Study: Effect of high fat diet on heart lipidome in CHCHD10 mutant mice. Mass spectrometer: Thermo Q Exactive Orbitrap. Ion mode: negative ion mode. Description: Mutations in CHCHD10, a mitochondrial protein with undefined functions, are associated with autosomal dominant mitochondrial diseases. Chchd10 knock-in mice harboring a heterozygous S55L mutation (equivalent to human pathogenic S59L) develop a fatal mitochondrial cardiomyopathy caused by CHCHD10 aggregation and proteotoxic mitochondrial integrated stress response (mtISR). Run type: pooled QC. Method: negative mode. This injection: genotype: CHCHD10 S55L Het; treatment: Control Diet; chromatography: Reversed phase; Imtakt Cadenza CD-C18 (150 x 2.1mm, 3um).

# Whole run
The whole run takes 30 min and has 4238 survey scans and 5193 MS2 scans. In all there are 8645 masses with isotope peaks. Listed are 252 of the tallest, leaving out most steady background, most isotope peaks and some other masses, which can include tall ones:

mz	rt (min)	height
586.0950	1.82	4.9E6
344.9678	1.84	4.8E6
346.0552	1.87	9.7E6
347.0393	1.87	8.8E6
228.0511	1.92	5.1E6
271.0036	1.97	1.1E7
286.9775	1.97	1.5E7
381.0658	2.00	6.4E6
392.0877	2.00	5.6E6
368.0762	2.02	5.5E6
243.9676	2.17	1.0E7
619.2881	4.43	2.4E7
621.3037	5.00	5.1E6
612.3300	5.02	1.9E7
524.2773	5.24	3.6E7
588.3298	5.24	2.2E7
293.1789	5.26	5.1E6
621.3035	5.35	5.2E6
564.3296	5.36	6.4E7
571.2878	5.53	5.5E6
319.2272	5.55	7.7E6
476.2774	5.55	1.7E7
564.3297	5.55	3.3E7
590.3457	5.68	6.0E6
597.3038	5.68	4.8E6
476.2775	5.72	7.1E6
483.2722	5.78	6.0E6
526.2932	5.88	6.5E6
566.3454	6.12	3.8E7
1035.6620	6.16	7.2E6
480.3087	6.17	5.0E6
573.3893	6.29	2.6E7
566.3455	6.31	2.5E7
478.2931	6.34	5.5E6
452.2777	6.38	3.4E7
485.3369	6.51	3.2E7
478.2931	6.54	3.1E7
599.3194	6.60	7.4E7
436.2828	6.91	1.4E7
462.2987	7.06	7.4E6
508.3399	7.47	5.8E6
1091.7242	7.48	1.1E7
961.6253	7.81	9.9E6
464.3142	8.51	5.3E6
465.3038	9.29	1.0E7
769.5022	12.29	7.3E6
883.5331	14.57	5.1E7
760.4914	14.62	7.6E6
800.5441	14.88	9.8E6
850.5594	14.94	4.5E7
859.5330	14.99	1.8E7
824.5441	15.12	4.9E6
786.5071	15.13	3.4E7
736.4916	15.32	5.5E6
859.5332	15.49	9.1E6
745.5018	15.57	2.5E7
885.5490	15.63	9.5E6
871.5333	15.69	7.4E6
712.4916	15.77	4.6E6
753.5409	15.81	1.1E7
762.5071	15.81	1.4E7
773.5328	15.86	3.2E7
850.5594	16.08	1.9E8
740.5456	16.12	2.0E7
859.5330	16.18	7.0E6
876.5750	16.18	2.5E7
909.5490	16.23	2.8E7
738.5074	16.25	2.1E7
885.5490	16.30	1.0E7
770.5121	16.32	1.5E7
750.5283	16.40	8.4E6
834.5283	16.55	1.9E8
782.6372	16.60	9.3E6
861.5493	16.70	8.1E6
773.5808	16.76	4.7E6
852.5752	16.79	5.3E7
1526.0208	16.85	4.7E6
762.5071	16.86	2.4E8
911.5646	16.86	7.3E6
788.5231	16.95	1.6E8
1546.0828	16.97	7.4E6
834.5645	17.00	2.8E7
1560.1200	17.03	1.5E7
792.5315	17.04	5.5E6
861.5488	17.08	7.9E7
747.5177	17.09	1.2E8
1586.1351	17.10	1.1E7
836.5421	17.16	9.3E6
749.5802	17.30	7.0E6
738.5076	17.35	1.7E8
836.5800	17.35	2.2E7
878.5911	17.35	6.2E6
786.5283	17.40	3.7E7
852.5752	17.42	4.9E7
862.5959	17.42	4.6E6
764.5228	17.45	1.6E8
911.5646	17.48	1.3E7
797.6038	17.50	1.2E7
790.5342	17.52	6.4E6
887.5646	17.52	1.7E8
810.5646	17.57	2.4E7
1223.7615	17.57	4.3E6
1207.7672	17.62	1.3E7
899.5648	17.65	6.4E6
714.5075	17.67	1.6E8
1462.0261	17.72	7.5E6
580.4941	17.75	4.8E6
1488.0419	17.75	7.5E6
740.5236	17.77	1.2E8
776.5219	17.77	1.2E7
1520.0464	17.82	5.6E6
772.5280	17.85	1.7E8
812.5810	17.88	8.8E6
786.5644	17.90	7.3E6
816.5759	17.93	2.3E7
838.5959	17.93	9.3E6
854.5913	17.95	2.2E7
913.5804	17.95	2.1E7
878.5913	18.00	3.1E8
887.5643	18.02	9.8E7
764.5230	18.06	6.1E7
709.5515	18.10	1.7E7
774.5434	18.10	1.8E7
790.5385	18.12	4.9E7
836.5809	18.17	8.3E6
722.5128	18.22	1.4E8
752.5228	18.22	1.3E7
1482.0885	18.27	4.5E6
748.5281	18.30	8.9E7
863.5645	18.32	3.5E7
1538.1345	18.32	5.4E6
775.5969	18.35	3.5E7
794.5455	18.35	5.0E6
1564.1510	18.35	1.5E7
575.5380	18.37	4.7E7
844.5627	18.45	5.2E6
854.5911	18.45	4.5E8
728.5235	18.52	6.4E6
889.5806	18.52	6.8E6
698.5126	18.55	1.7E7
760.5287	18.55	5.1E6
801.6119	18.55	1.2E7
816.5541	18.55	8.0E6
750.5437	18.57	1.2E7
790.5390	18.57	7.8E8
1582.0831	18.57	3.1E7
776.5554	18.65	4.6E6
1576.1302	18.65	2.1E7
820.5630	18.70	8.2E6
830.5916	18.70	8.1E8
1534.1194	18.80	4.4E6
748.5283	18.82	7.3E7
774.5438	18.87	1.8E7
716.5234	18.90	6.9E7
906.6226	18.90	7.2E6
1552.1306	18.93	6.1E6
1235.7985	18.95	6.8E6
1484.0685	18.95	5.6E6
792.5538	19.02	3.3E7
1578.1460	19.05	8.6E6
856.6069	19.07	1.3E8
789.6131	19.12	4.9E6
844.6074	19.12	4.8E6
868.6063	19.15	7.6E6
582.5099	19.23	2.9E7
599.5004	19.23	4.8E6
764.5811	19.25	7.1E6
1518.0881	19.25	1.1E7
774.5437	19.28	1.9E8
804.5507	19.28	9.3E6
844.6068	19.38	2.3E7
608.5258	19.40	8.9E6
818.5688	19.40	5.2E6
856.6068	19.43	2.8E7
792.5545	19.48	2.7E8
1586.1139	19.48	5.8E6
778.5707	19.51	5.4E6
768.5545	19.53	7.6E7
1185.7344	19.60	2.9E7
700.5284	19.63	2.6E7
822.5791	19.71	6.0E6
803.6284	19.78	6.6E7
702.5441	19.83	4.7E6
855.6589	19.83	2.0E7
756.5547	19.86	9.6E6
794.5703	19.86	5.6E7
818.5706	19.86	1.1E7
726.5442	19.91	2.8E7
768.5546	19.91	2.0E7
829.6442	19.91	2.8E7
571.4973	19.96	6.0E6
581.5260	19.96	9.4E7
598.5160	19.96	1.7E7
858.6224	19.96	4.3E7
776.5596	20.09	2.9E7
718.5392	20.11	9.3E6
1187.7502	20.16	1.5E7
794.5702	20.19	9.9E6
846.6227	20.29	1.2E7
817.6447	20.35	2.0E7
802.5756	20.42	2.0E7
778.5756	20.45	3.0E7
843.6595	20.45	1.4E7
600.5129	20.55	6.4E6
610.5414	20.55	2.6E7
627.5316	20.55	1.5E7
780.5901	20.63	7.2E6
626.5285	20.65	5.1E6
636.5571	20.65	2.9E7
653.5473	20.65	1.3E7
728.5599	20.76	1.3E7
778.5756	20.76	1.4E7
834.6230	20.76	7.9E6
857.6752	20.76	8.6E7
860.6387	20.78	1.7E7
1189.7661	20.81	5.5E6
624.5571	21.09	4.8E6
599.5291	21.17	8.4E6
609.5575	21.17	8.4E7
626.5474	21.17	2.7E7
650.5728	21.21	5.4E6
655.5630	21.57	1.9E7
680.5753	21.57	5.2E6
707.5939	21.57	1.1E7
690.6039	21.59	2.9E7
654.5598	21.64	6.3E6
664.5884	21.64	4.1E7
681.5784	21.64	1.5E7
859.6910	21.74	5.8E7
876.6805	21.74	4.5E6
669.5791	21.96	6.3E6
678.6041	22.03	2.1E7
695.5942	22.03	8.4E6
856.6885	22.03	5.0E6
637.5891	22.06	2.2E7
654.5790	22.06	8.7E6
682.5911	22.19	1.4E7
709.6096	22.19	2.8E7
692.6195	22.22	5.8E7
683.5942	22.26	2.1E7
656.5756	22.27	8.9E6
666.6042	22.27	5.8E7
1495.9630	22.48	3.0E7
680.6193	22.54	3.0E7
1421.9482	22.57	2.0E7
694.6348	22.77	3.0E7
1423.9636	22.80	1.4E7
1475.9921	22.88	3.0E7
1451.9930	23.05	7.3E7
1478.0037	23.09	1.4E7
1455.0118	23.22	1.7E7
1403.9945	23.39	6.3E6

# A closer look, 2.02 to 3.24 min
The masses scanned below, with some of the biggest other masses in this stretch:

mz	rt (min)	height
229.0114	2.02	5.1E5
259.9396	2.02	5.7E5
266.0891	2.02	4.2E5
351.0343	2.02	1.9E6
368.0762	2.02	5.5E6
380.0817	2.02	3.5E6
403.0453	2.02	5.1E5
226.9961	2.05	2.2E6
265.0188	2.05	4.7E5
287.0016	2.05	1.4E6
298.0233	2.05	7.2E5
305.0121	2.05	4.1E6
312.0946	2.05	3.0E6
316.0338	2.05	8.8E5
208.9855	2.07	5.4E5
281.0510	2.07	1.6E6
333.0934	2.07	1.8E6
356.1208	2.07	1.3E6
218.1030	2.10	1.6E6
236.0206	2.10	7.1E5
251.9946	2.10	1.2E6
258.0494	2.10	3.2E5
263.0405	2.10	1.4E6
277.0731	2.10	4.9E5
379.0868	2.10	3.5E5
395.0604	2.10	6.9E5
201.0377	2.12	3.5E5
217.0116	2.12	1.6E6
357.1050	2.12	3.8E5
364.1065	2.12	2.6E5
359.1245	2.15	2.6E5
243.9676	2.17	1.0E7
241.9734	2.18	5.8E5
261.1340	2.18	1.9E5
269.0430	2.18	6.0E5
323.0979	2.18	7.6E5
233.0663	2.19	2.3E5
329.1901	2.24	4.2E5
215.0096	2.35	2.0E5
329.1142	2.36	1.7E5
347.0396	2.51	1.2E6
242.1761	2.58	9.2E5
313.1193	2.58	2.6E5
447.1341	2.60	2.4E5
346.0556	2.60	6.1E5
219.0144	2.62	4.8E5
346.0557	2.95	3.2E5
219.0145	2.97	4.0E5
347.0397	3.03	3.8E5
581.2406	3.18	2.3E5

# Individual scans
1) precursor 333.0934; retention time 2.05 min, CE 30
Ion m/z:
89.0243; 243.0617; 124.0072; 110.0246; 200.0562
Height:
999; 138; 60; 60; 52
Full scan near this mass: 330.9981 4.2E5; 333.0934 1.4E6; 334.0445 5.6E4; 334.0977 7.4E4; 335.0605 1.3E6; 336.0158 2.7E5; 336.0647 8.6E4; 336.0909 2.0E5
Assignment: Tentative composition C12H17N2O9-. Confidence 0.60.
Assigned peaks: 89.0243 C3H5O3-; 110.0246 C5H4NO2-; 200.0562 C8H10NO5-; 243.0617 C9H11N2O6-

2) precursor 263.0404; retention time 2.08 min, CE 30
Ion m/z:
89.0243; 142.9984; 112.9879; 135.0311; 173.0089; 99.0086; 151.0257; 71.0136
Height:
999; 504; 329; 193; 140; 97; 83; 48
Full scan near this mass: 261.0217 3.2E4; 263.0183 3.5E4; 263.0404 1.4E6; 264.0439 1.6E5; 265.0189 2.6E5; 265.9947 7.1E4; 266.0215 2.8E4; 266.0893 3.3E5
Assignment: Ion formula C9H11O9-; adduct and structure open. Confidence 0.96.
Ranked candidates for C9H12O9 [M-H]-: CC(O)C(=O)OC(O)(CO)C1OC(=O)C(O)=C1O: 7%; CC(O)C(=O)OC1(CO)OC(=O)C(CO)OC1=O: 7%; none of these: 86%
Assigned peaks: 71.0136 C3H3O2-; 89.0243 C3H5O3-; 99.0086 C4H3O3-; 112.9879 C4HO4-; 142.9984 C5H3O5-; 173.0089 C6H5O6-

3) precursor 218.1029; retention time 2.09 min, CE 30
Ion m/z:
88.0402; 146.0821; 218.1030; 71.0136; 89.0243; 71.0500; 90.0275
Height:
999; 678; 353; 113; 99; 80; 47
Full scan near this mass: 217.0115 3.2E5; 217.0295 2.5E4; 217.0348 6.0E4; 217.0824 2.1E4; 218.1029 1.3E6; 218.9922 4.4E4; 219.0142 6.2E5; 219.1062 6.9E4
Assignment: Level 2: pantothenic acid | C9H17NO5 | [M-H]- | CC(C)(CO)C(O)C(=O)NCCC(=O)O. Class: Organooxygen compounds.
Assigned peaks: 71.0136 C3H3O2-; 71.0500 C4H7O- (*C(C)(C)CO); 88.0402 C3H6NO2-; 146.0821 C6H12NO3- (*NC(=O)C(O)C(C)(C)CO); 218.1030 precursor

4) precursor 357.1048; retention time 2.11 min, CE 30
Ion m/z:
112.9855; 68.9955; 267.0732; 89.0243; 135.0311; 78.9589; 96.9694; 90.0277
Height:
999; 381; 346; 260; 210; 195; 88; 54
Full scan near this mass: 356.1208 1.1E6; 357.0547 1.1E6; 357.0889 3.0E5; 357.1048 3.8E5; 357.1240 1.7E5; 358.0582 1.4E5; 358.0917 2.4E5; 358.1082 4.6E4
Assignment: Unassigned. The spectrum may be mixed.

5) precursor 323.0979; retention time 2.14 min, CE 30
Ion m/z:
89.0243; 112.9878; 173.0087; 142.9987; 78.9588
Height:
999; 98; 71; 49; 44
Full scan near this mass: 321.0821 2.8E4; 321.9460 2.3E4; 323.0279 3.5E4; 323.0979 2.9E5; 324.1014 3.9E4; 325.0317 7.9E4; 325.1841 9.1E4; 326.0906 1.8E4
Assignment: Ion formula C12H19O10-; adduct and structure open. Confidence 0.97.
Assigned peaks: 89.0243 C3H5O3-; 112.9878 C4HO4-; 142.9987 C5H3O5-; 173.0087 C6H5O6-

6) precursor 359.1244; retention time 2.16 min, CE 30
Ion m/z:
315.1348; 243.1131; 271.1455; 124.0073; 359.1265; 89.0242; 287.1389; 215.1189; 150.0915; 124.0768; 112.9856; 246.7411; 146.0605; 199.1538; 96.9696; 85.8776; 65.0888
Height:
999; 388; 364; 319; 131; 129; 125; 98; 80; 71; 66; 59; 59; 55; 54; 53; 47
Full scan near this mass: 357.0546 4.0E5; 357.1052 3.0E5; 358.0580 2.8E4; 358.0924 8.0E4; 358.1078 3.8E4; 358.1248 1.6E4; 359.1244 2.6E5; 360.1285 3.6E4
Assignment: Precursor loses CO2 to 315.1348. Tentative formulas, best first: C18H19N2O6-, score 0.78. Top candidate: [M-H]- of C18H20N2O6. Assuming C18H19N2O6-: peaks explained: 315.1348 C17H19N2O4-, 287.1389 C16H19N2O3-, 271.1455 C16H19N2O2-, 243.1131 C14H15N2O2-, 215.1189 C13H15N2O-, 150.0915 C9H12NO-, 146.0605 C9H8NO-, 124.0768 C7H10NO-, 89.0242 C3H5O3-.

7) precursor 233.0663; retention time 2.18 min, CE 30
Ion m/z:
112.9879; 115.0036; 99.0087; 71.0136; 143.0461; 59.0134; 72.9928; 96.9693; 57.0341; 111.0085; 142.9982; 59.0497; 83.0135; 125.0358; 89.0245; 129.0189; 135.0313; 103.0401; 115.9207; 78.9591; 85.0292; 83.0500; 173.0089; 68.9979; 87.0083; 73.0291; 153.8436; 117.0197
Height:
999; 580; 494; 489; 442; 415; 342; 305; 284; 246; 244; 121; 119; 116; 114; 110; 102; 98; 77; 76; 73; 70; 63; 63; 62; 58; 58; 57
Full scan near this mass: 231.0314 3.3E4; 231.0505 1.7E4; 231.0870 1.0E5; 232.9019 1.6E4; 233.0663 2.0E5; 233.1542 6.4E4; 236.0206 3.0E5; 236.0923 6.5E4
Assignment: C9H13O7-; most likely C9H14O7 as [M-H]-. No structure assigned. Confidence 0.89.
Assigned peaks: 57.0341 C3H5O-; 59.0134 C2H3O2-; 59.0497 C3H7O-; 68.9979 C3HO2-; 71.0136 C3H3O2-; 72.9928 C2HO3-; 73.0291 C3H5O2-; 83.0135 C4H3O2-; 83.0500 C5H7O-; 85.0292 C4H5O2-; 87.0083 C3H3O3-; 89.0245 C3H5O3-; 99.0087 C4H3O3-; 103.0401 C4H7O3-; 111.0085 C5H3O3-; 112.9879 C4HO4-; 115.0036 C4H3O4-; 117.0197 C4H5O4-; 129.0189 C5H5O4-; 142.9982 C5H3O5-; 173.0089 C6H5O6-

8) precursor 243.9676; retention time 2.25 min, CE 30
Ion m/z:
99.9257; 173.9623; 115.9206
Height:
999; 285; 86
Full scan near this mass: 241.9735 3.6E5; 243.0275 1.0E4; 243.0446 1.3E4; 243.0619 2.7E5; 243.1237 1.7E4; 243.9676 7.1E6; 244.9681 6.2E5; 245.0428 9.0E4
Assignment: Reads as inorganic or metal-containing ion. Confidence 0.80.

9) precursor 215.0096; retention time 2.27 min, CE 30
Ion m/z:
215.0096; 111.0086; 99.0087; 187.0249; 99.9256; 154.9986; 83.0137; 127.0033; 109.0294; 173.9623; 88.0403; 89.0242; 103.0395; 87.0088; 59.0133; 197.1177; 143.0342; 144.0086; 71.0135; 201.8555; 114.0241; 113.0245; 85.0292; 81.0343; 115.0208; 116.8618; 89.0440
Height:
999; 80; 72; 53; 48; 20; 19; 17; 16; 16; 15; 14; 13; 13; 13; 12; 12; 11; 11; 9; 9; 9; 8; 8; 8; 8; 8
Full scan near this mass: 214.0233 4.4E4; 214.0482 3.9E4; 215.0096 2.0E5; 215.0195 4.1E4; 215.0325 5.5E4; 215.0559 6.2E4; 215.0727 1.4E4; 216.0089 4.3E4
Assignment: Tentative composition C10H3N2O4-. The spectrum may be mixed.

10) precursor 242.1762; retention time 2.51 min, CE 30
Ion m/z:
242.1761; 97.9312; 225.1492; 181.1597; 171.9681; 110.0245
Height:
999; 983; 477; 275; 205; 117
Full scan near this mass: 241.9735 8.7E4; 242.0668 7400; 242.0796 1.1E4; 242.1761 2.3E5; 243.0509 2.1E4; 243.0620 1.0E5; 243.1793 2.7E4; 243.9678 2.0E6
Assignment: C13H24NO3-; most likely C13H25NO3 as [M-H]-. No structure assigned.

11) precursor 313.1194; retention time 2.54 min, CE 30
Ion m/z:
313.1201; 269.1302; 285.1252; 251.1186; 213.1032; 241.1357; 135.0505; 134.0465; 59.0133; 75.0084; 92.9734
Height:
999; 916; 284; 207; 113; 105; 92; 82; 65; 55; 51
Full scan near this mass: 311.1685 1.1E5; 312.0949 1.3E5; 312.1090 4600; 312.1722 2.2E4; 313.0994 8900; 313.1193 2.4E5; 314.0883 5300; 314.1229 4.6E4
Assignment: Best formula C17H18N2O4 as [M-H]-; not identified further.
Assigned peaks: 59.0133 C2H3O2-; 75.0084 C2H3O3-; 134.0465 C4H8NO4-; 213.1032 C13H13N2O-; 251.1186 C16H15N2O-; 269.1302 C16H17N2O2-; 285.1252 C16H17N2O3-; 313.1201 precursor

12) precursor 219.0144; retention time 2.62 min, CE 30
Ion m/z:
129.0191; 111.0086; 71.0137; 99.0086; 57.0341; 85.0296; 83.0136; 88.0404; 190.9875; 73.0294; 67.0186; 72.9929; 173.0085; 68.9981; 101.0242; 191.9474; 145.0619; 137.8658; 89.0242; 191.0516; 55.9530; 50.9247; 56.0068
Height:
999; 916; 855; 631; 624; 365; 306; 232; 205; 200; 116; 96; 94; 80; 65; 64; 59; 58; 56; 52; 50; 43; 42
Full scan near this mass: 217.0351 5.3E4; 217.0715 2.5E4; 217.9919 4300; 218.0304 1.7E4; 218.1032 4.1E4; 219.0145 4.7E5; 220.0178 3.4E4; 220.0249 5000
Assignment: Ion formula C7H7O8-; adduct and structure open. Confidence 0.99.
Assigned peaks: 57.0341 C3H5O-; 67.0186 C4H3O-; 68.9981 C3HO2-; 71.0137 C3H3O2-; 72.9929 C2HO3-; 73.0294 C3H5O2-; 83.0136 C4H3O2-; 85.0296 C4H5O2-; 89.0242 C3H5O3-; 99.0086 C4H3O3-; 101.0242 C4H5O3-; 111.0086 C5H3O3-; 129.0191 C5H5O4-; 173.0085 C6H5O6-

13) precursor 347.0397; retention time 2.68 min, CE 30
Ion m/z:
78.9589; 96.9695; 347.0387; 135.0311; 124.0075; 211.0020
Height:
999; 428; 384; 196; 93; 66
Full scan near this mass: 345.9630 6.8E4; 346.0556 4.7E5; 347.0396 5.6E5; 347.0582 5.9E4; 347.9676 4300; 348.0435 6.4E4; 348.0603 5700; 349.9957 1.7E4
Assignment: Inosine-5'-monophosphate, C10H13N4O8P, [M-H]-, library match (level 2). SMILES O=c1[nH]cnc2c1ncn2C1OC(COP(=O)(O)O)C(O)C1O. (Nucleosides, nucleotides, and analogues > Purine nucleotides).
Assigned peaks: 78.9589 O3P- metaphosphate; 96.9695 H2O4P- dihydrogen phosphate; 135.0311 C5H3N4O- (*n1cnc2c(=O)[nH]cnc21); 347.0387 precursor

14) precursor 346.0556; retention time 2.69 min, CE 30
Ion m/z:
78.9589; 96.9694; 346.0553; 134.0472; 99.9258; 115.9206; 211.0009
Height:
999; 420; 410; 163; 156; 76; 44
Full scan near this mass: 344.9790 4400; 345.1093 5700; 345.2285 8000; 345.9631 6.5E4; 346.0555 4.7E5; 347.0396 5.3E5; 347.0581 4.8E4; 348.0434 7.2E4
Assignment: C10H14N5O7P, seen as [M-H]-. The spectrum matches adenosine 5'-monophosphate, OC1C(O)C(COP(=O)(O)O)OC1n1cnc2c(N)ncnc21 (MSI level 2). The isomer 3'-AMP (Nc1ncnc2c1ncn2C1OC(CO)C(OP(=O)(O)O)C1O) fits about as well. Belongs to Purine nucleotides.
Assigned peaks: 78.9589 O3P-; 96.9694 H2O4P-; 134.0472 C5H4N5-; 211.0009 C5H8O7P-; 346.0553 precursor

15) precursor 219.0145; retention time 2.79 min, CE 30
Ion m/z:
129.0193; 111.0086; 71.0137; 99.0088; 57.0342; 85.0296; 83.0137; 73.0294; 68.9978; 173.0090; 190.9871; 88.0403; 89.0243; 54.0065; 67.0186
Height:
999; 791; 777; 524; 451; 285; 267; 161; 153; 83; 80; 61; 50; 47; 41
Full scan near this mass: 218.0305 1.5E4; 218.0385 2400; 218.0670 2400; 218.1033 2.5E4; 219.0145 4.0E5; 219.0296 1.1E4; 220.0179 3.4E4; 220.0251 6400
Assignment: Ion formula C7H7O8-; adduct and structure open. Confidence 0.99.
Assigned peaks: 57.0342 C3H5O-; 67.0186 C4H3O-; 68.9978 C3HO2-; 71.0137 C3H3O2-; 73.0294 C3H5O2-; 83.0137 C4H3O2-; 85.0296 C4H5O2-; 89.0243 C3H5O3-; 99.0088 C4H3O3-; 111.0086 C5H3O3-; 129.0193 C5H5O4-; 173.0090 C6H5O6-

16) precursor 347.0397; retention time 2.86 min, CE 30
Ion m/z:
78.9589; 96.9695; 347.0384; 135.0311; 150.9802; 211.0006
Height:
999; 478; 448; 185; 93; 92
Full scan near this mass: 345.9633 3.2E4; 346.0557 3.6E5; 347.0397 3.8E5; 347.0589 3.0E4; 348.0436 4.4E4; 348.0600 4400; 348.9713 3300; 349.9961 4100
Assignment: Inosine-5'-monophosphate, C10H13N4O8P, [M-H]-, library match (level 2). SMILES O=c1[nH]cnc2c1ncn2C1OC(COP(=O)(O)O)C(O)C1O. Compound class: Nucleosides, nucleotides, and analogues > Purine nucleotides.
Assigned peaks: 78.9589 O3P- metaphosphate; 96.9695 H2O4P- dihydrogen phosphate; 135.0311 C5H3N4O- (*n1cnc2c(=O)[nH]cnc21); 150.9802 C3H4O5P-; 211.0006 C5H8O7P- (*C1OC(COP(=O)(O)O)C(O)C1O); 347.0384 precursor

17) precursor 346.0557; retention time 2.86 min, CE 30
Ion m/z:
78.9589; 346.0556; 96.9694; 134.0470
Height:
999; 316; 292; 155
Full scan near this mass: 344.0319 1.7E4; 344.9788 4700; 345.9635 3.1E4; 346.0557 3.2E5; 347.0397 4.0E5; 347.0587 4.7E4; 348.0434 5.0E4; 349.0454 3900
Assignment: Putatively adenosine 5'-monophosphate (C10H14N5O7P, [M-H]-): Nc1ncnc2c1ncn2C1OC(COP(=O)(O)O)C(O)C1O Ambiguous: 3'-AMP (Nc1ncnc2c1ncn2C1OC(CO)C(OP(=O)(O)O)C1O) fits too. Belongs to Nucleosides, nucleotides, and analogues / Purine nucleotides.
Assigned peaks: 78.9589 O3P-; 96.9694 H2O4P-; 134.0470 C5H4N5-; 346.0556 precursor

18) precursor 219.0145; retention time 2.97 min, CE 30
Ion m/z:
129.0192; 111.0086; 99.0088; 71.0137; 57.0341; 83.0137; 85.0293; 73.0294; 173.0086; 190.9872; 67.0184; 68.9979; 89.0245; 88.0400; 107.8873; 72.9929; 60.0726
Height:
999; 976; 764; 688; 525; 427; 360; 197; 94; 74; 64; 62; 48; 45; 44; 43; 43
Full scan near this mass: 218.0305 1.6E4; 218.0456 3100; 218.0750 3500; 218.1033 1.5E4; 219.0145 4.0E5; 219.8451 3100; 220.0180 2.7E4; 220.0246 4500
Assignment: Ion formula C7H7O8-; adduct and structure open. Confidence 0.99.
Assigned peaks: 57.0341 C3H5O-; 67.0184 C4H3O-; 68.9979 C3HO2-; 71.0137 C3H3O2-; 72.9929 C2HO3-; 73.0294 C3H5O2-; 83.0137 C4H3O2-; 85.0293 C4H5O2-; 89.0245 C3H5O3-; 99.0088 C4H3O3-; 111.0086 C5H3O3-; 129.0192 C5H5O4-; 173.0086 C6H5O6-

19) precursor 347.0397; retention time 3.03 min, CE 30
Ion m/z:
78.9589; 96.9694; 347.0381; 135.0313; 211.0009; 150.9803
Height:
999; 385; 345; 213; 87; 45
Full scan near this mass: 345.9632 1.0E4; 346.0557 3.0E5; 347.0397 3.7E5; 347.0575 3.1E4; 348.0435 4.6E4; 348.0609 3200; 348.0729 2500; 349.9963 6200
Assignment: C10H13N4O8P, seen as [M-H]-. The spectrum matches Inosine-5'-monophosphate, c1nc2c(ncn2C2OC(COP(=O)(O)O)C(O)C2O)c(=O)[nH]1 (MSI level 2). (Purine nucleotides).
Assigned peaks: 78.9589 O3P- metaphosphate; 96.9694 H2O4P- dihydrogen phosphate; 135.0313 C5H3N4O- (*n1cnc2c(=O)[nH]cnc21); 150.9803 C3H4O5P-; 211.0009 C5H8O7P- (*C1OC(COP(=O)(O)O)C(O)C1O); 347.0381 precursor

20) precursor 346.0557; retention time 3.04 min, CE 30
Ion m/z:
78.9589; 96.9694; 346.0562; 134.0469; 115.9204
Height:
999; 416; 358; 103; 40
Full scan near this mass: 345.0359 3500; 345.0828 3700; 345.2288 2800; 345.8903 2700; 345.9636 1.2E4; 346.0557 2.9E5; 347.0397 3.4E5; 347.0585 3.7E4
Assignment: [M-H]-, C10H14N5O7P, Nc1ncnc2c1ncn2C1OC(COP(=O)(O)O)C(O)C1O, adenosine 5'-monophosphate [level 2] Alternative with the same formula: 2'-Deoxyguanosine 5'-monophosphate (Nc1nc(=O)c2ncn(C3CC(O)C(COP(=O)(O)O)O3)c2[nH]1). Compound class: Purine nucleotides.
Assigned peaks: 78.9589 O3P-; 96.9694 H2O4P-; 134.0469 C5H4N5-; 346.0562 precursor

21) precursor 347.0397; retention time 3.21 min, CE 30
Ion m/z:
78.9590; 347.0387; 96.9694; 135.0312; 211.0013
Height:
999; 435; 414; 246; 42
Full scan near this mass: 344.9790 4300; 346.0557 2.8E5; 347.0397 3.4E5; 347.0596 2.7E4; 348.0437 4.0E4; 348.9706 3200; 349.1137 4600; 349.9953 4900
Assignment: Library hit: Inosine-5'-monophosphate; C10H13N4O8P; [M-H]-; O=c1[nH]cnc2c1ncn2C1OC(COP(=O)(O)O)C(O)C1O. Belongs to Purine nucleotides.
Assigned peaks: 78.9590 O3P- metaphosphate; 96.9694 H2O4P- dihydrogen phosphate; 135.0312 C5H3N4O- (*n1cnc2c(=O)[nH]cnc21); 211.0013 C5H8O7P- (*C1OC(COP(=O)(O)O)C(O)C1O); 347.0387 precursor

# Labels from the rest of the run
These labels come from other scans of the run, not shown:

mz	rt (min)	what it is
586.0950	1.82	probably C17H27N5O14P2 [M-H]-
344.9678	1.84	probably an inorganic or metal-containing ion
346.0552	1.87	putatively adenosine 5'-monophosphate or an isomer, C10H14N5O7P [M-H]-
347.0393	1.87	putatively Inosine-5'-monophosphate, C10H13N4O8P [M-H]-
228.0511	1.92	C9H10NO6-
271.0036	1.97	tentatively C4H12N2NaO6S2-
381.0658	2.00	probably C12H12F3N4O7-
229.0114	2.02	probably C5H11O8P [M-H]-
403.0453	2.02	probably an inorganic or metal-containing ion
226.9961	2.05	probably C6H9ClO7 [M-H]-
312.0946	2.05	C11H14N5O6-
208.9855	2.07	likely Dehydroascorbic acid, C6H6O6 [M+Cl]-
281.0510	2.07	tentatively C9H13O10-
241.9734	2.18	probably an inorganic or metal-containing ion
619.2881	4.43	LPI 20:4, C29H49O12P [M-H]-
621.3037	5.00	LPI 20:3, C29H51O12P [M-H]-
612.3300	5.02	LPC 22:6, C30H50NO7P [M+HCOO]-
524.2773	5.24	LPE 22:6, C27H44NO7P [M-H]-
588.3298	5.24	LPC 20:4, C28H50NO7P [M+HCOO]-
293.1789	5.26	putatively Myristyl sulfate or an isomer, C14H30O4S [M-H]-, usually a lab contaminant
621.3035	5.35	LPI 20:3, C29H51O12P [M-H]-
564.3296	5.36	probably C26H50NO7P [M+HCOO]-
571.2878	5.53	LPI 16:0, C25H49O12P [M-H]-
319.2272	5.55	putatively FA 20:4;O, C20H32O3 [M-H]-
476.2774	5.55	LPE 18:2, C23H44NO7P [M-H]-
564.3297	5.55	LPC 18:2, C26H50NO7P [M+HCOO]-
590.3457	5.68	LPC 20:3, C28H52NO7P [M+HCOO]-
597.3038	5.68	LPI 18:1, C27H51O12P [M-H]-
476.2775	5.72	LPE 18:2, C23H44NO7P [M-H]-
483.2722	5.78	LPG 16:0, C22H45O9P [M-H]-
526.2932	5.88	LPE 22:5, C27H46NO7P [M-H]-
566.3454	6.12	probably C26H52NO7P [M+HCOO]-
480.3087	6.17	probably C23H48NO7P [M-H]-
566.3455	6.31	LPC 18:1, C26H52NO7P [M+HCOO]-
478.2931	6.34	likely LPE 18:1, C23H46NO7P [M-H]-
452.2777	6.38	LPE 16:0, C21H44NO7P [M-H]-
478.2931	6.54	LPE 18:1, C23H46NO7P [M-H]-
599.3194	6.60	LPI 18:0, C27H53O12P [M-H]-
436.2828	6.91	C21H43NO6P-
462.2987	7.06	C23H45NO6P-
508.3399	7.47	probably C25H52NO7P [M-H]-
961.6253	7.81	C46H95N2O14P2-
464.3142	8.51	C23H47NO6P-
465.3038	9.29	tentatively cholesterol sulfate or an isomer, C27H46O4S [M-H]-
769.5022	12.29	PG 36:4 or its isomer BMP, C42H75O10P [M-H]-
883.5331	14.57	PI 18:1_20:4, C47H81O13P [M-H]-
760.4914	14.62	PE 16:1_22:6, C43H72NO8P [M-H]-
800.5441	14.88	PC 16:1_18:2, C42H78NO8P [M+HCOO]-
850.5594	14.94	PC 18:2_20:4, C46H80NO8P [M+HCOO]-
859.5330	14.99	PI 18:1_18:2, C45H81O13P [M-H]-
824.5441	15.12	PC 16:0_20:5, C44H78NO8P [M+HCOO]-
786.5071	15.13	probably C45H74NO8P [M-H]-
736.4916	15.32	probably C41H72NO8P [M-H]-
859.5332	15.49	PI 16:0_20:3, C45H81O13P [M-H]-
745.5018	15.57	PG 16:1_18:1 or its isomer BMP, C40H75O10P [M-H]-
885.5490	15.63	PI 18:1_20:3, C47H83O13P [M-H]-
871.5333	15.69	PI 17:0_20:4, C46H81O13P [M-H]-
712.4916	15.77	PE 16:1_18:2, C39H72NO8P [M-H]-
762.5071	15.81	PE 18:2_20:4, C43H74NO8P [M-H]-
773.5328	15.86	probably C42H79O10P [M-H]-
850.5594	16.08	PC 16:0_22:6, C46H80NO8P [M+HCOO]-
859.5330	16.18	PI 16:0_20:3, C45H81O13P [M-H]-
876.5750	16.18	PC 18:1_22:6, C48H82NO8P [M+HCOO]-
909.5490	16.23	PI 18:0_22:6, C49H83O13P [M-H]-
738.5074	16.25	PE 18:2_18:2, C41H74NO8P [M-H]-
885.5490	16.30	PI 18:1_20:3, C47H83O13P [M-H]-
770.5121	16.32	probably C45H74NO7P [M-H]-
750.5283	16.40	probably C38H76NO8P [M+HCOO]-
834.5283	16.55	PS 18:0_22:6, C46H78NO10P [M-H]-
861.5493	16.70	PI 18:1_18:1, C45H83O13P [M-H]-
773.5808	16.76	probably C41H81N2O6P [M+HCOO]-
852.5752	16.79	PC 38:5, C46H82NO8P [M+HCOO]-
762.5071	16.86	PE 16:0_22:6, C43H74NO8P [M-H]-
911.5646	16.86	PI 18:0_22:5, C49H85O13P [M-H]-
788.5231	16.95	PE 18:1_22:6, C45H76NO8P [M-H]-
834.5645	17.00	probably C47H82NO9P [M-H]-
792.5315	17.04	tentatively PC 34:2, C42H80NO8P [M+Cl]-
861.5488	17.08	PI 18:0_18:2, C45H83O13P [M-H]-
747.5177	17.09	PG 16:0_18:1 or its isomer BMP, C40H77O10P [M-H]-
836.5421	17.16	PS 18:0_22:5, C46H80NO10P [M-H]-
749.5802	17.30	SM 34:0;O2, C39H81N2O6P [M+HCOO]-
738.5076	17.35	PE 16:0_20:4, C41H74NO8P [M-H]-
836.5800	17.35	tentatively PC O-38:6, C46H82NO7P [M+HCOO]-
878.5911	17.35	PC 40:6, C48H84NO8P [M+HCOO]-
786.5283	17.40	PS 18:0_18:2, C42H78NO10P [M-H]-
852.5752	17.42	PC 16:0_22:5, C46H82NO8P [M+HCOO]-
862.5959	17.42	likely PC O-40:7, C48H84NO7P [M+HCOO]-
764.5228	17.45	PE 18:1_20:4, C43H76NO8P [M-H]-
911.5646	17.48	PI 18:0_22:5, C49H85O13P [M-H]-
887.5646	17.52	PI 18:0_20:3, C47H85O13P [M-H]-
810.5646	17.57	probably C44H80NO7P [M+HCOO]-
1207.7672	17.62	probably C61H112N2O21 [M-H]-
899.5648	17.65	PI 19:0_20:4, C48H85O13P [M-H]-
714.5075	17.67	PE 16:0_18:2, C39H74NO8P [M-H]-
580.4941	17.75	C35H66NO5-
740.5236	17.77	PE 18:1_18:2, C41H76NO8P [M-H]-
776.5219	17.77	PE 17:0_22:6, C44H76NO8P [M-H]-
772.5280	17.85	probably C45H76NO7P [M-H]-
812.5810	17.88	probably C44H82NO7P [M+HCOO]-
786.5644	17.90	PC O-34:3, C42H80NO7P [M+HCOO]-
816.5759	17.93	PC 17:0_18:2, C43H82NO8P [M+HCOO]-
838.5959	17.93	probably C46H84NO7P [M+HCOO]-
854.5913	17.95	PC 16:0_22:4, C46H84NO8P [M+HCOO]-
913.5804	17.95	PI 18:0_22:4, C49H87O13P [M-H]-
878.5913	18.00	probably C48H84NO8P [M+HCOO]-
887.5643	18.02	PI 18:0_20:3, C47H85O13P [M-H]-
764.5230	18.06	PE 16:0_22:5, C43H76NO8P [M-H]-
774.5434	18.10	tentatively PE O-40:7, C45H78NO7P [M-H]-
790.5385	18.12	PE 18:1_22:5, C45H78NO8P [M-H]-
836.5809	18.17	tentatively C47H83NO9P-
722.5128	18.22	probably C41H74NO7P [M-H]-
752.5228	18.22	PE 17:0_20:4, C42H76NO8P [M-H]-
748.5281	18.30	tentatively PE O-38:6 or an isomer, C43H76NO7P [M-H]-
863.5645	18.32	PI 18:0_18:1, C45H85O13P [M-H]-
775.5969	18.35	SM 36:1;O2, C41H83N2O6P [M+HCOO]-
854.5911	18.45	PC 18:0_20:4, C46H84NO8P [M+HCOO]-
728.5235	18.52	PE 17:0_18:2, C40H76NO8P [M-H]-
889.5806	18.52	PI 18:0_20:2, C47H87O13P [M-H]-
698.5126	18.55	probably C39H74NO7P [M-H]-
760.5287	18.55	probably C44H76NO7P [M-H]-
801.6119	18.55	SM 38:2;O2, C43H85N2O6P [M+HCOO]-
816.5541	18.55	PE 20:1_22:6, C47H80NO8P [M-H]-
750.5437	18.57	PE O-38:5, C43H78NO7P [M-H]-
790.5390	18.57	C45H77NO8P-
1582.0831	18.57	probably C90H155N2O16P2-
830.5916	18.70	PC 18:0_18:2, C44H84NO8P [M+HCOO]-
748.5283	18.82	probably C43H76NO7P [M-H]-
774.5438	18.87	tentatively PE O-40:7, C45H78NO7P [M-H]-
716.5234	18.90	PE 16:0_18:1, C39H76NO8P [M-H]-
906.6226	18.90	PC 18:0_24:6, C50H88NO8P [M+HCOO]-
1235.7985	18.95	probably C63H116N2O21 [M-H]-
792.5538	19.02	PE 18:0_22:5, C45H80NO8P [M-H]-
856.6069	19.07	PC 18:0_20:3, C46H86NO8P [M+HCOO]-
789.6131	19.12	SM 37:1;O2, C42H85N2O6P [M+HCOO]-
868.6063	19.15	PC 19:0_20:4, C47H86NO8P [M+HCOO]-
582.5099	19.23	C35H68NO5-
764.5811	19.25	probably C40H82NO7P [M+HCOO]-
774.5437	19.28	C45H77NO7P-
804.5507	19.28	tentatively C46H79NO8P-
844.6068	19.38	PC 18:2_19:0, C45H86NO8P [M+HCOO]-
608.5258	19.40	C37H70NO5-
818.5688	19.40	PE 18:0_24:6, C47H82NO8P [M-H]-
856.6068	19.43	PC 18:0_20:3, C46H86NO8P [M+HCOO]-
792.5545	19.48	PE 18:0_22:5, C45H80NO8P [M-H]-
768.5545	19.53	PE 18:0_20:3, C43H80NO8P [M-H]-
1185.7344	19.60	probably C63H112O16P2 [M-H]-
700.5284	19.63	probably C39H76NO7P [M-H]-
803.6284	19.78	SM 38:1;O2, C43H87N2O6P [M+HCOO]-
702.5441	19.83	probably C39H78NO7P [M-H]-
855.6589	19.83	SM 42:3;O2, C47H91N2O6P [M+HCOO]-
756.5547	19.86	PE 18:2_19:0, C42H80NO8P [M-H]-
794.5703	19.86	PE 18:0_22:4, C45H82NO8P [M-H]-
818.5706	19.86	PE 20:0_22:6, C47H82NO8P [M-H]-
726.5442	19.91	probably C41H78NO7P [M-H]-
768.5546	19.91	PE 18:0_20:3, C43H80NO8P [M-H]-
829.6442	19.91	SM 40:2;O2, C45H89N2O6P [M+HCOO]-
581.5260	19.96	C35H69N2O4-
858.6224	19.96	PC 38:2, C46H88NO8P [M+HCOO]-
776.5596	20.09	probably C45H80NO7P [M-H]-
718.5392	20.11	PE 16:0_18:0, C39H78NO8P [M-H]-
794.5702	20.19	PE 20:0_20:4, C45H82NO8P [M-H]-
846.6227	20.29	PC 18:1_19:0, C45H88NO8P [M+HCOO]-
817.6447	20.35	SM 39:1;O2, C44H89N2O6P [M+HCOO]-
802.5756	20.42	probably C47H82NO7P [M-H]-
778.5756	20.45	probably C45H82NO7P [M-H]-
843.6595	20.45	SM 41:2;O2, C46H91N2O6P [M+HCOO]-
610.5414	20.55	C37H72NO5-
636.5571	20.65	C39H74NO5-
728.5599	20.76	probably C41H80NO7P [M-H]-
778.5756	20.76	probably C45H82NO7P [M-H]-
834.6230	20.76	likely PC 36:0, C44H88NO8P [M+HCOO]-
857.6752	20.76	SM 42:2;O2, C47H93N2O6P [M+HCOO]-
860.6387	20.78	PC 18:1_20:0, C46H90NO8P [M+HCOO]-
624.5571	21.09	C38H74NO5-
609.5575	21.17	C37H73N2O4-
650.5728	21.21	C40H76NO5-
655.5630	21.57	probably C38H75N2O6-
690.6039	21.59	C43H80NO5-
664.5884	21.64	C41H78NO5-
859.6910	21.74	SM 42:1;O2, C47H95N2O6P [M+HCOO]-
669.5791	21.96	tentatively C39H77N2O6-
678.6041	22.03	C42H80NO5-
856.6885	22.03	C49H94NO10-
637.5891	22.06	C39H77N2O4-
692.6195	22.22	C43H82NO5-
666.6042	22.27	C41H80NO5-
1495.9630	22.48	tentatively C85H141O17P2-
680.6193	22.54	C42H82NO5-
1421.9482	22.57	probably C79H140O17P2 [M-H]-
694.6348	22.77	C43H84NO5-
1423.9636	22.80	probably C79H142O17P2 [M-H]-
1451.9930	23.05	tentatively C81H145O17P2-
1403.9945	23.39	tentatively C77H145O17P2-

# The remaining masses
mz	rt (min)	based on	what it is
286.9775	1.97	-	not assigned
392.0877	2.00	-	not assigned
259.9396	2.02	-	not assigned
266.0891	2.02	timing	probably [M-H]- of the molecule that gives 312.0946 (C10H13N5O4)
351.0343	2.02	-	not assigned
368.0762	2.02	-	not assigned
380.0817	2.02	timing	probably [M+HCOO+HCOONa]- of the molecule that gives 312.0946 (C10H13N5O4)
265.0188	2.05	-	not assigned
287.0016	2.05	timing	probably [M+CF3COO]- of the molecule that gives 208.9855 (likely Dehydroascorbic acid)
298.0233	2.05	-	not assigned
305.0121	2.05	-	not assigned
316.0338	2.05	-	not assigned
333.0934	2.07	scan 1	tentatively C12H17N2O9-
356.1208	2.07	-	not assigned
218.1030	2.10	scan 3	putatively pantothenic acid, C9H17NO5 [M-H]-
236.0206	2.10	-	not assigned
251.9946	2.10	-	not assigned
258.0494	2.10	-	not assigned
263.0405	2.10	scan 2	C9H11O9-
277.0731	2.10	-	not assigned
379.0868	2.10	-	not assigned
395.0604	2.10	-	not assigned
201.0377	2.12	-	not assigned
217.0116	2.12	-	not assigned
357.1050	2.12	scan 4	not assigned
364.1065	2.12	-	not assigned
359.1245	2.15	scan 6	not assigned
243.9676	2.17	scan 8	probably an inorganic or metal-containing ion
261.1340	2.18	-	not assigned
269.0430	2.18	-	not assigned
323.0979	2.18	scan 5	C12H19O10-
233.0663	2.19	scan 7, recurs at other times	probably C9H14O7 [M-H]- (perhaps background, or a peak's tail)
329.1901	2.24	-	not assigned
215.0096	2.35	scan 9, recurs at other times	tentatively C10H3N2O4- (the spectrum may be mixed) (perhaps background, or a peak's tail)
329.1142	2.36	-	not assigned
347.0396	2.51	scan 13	putatively Inosine-5'-monophosphate, C10H13N4O8P [M-H]-
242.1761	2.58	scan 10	probably C13H25NO3 [M-H]-
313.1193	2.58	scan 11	probably C17H18N2O4 [M-H]-
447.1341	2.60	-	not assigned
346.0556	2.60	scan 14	putatively adenosine 5'-monophosphate or an isomer, C10H14N5O7P [M-H]-
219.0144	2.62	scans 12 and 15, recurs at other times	C7H7O8- (perhaps background, or a peak's tail)
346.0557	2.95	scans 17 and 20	putatively adenosine 5'-monophosphate or an isomer, C10H14N5O7P [M-H]-
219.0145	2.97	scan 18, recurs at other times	C7H7O8- (perhaps background, or a peak's tail)
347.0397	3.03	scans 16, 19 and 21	putatively Inosine-5'-monophosphate, C10H13N4O8P [M-H]-
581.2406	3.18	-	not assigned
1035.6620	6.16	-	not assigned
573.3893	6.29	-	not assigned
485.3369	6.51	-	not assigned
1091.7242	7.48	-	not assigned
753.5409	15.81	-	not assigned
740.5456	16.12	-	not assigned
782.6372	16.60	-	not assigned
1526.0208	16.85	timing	probably [2M-H]- of the molecule that gives 762.5071 (PE 16:0_22:6)
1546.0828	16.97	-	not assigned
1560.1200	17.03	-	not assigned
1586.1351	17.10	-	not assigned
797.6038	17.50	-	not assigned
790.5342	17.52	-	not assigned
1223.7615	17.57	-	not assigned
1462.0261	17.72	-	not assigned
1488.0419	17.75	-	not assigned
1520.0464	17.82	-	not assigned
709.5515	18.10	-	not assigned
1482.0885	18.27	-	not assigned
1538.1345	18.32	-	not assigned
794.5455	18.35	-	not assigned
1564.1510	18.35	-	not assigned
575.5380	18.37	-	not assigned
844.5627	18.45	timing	probably [M+Cl]- of the molecule that gives 854.5911 (PC 18:0_20:4)
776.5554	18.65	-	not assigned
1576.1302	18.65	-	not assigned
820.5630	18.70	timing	probably [M+Cl]- of the molecule that gives 830.5916 (PC 18:0_18:2)
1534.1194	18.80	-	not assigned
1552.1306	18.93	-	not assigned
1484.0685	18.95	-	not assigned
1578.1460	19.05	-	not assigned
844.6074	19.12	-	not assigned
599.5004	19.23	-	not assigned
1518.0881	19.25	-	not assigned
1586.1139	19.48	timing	probably [2M-H]- of the molecule that gives 792.5545 (PE 18:0_22:5)
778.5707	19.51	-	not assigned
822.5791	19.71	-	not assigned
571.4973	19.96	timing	probably [M+Cl]- of the molecule that gives 581.5260 (C34H68N2O2)
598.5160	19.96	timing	probably [M+NO3]- of the molecule that gives 581.5260 (C34H68N2O2)
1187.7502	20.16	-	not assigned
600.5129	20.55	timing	probably [M+Cl]- of the molecule that gives 610.5414 (C36H71NO3)
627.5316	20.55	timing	probably [M+NO3]- of the molecule that gives 610.5414 (C36H71NO3)
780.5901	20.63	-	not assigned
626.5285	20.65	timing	probably [M+Cl]- of the molecule that gives 636.5571 (C38H73NO3)
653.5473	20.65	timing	probably [M+NO3]- of the molecule that gives 636.5571 (C38H73NO3)
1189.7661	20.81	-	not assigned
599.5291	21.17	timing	probably [M+Cl]- of the molecule that gives 609.5575 (C36H72N2O2)
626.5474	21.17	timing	probably [M+NO3]- of the molecule that gives 609.5575 (C36H72N2O2)
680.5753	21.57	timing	probably [M+Cl]- of the molecule that gives 690.6039 (C42H79NO3)
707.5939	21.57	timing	probably [M+NO3]- of the molecule that gives 690.6039 (C42H79NO3)
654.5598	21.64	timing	probably [M+Cl]- of the molecule that gives 664.5884 (C40H77NO3)
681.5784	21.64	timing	probably [M+NO3]- of the molecule that gives 664.5884 (C40H77NO3)
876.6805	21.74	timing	probably [M+NO3]- of the molecule that gives 859.6910 (SM 42:1;O2)
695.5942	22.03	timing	probably [M+NO3]- of the molecule that gives 678.6041 (C41H79NO3)
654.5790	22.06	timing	probably [M+Na-2H]- of the molecule that gives 678.6041 (C41H79NO3)
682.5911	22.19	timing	probably [M+Cl]- of the molecule that gives 692.6195 (C42H81NO3)
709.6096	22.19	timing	probably [M+NO3]- of the molecule that gives 692.6195 (C42H81NO3)
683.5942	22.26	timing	probably [M+NO3]- of the molecule that gives 666.6042 (C40H79NO3)
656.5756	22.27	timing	probably [M+Cl]- of the molecule that gives 666.6042 (C40H79NO3)
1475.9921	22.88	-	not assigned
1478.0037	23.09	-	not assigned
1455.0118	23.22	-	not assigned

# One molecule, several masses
- At 2.05 min, 3 masses probably come from one molecule, C10H13N5O4: 312.0946 [M+HCOO]-, 266.0891 [M-H]- and 380.0817 [M+HCOO+HCOONa]-.
- At 2.07 min, 2 masses probably come from one molecule, likely Dehydroascorbic acid (C6H6O6): 208.9855 [M+Cl]- and 287.0016 [M+CF3COO]-.
- At 16.86 min, 2 masses probably come from one molecule, PE 16:0_22:6 (C43H74NO8P): 762.5071 [M-H]- and 1526.0208 [2M-H]-.
- At 18.45 min, 2 masses probably come from one molecule, PC 18:0_20:4 (C46H84NO8P): 854.5911 [M+HCOO]- and 844.5627 [M+Cl]-.
- At 18.70 min, 2 masses probably come from one molecule, PC 18:0_18:2 (C44H84NO8P): 830.5916 [M+HCOO]- and 820.5630 [M+Cl]-.
- At 19.48 min, 2 masses probably come from one molecule, PE 18:0_22:5 (C45H80NO8P): 792.5545 [M-H]- and 1586.1139 [2M-H]-.
- At 19.96 min, 3 masses probably come from one molecule, C34H68N2O2: 581.5260 [M+HCOO]-, 571.4973 [M+Cl]- and 598.5160 [M+NO3]-.
- At 20.55 min, 3 masses probably come from one molecule, C36H71NO3: 610.5414 [M+HCOO]-, 600.5129 [M+Cl]- and 627.5316 [M+NO3]-.
- At 20.65 min, 3 masses probably come from one molecule, C38H73NO3: 636.5571 [M+HCOO]-, 626.5285 [M+Cl]- and 653.5473 [M+NO3]-.
- At 21.17 min, 3 masses probably come from one molecule, C36H72N2O2: 609.5575 [M+HCOO]-, 599.5291 [M+Cl]- and 626.5474 [M+NO3]-.
- At 21.59 min, 3 masses probably come from one molecule, C42H79NO3: 690.6039 [M+HCOO]-, 680.5753 [M+Cl]- and 707.5939 [M+NO3]-.
- At 21.64 min, 3 masses probably come from one molecule, C40H77NO3: 664.5884 [M+HCOO]-, 654.5598 [M+Cl]- and 681.5784 [M+NO3]-.
- At 21.74 min, 2 masses probably come from one molecule, SM 42:1;O2 (C47H95N2O6P): 859.6910 [M+HCOO]- and 876.6805 [M+NO3]-.
- At 22.03 min, 3 masses probably come from one molecule, C41H79NO3: 678.6041 [M+HCOO]-, 695.5942 [M+NO3]- and 654.5790 [M+Na-2H]-.
- At 22.22 min, 3 masses probably come from one molecule, C42H81NO3: 692.6195 [M+HCOO]-, 682.5911 [M+Cl]- and 709.6096 [M+NO3]-.
- At 22.27 min, 3 masses probably come from one molecule, C40H79NO3: 666.6042 [M+HCOO]-, 656.5756 [M+Cl]- and 683.5942 [M+NO3]-.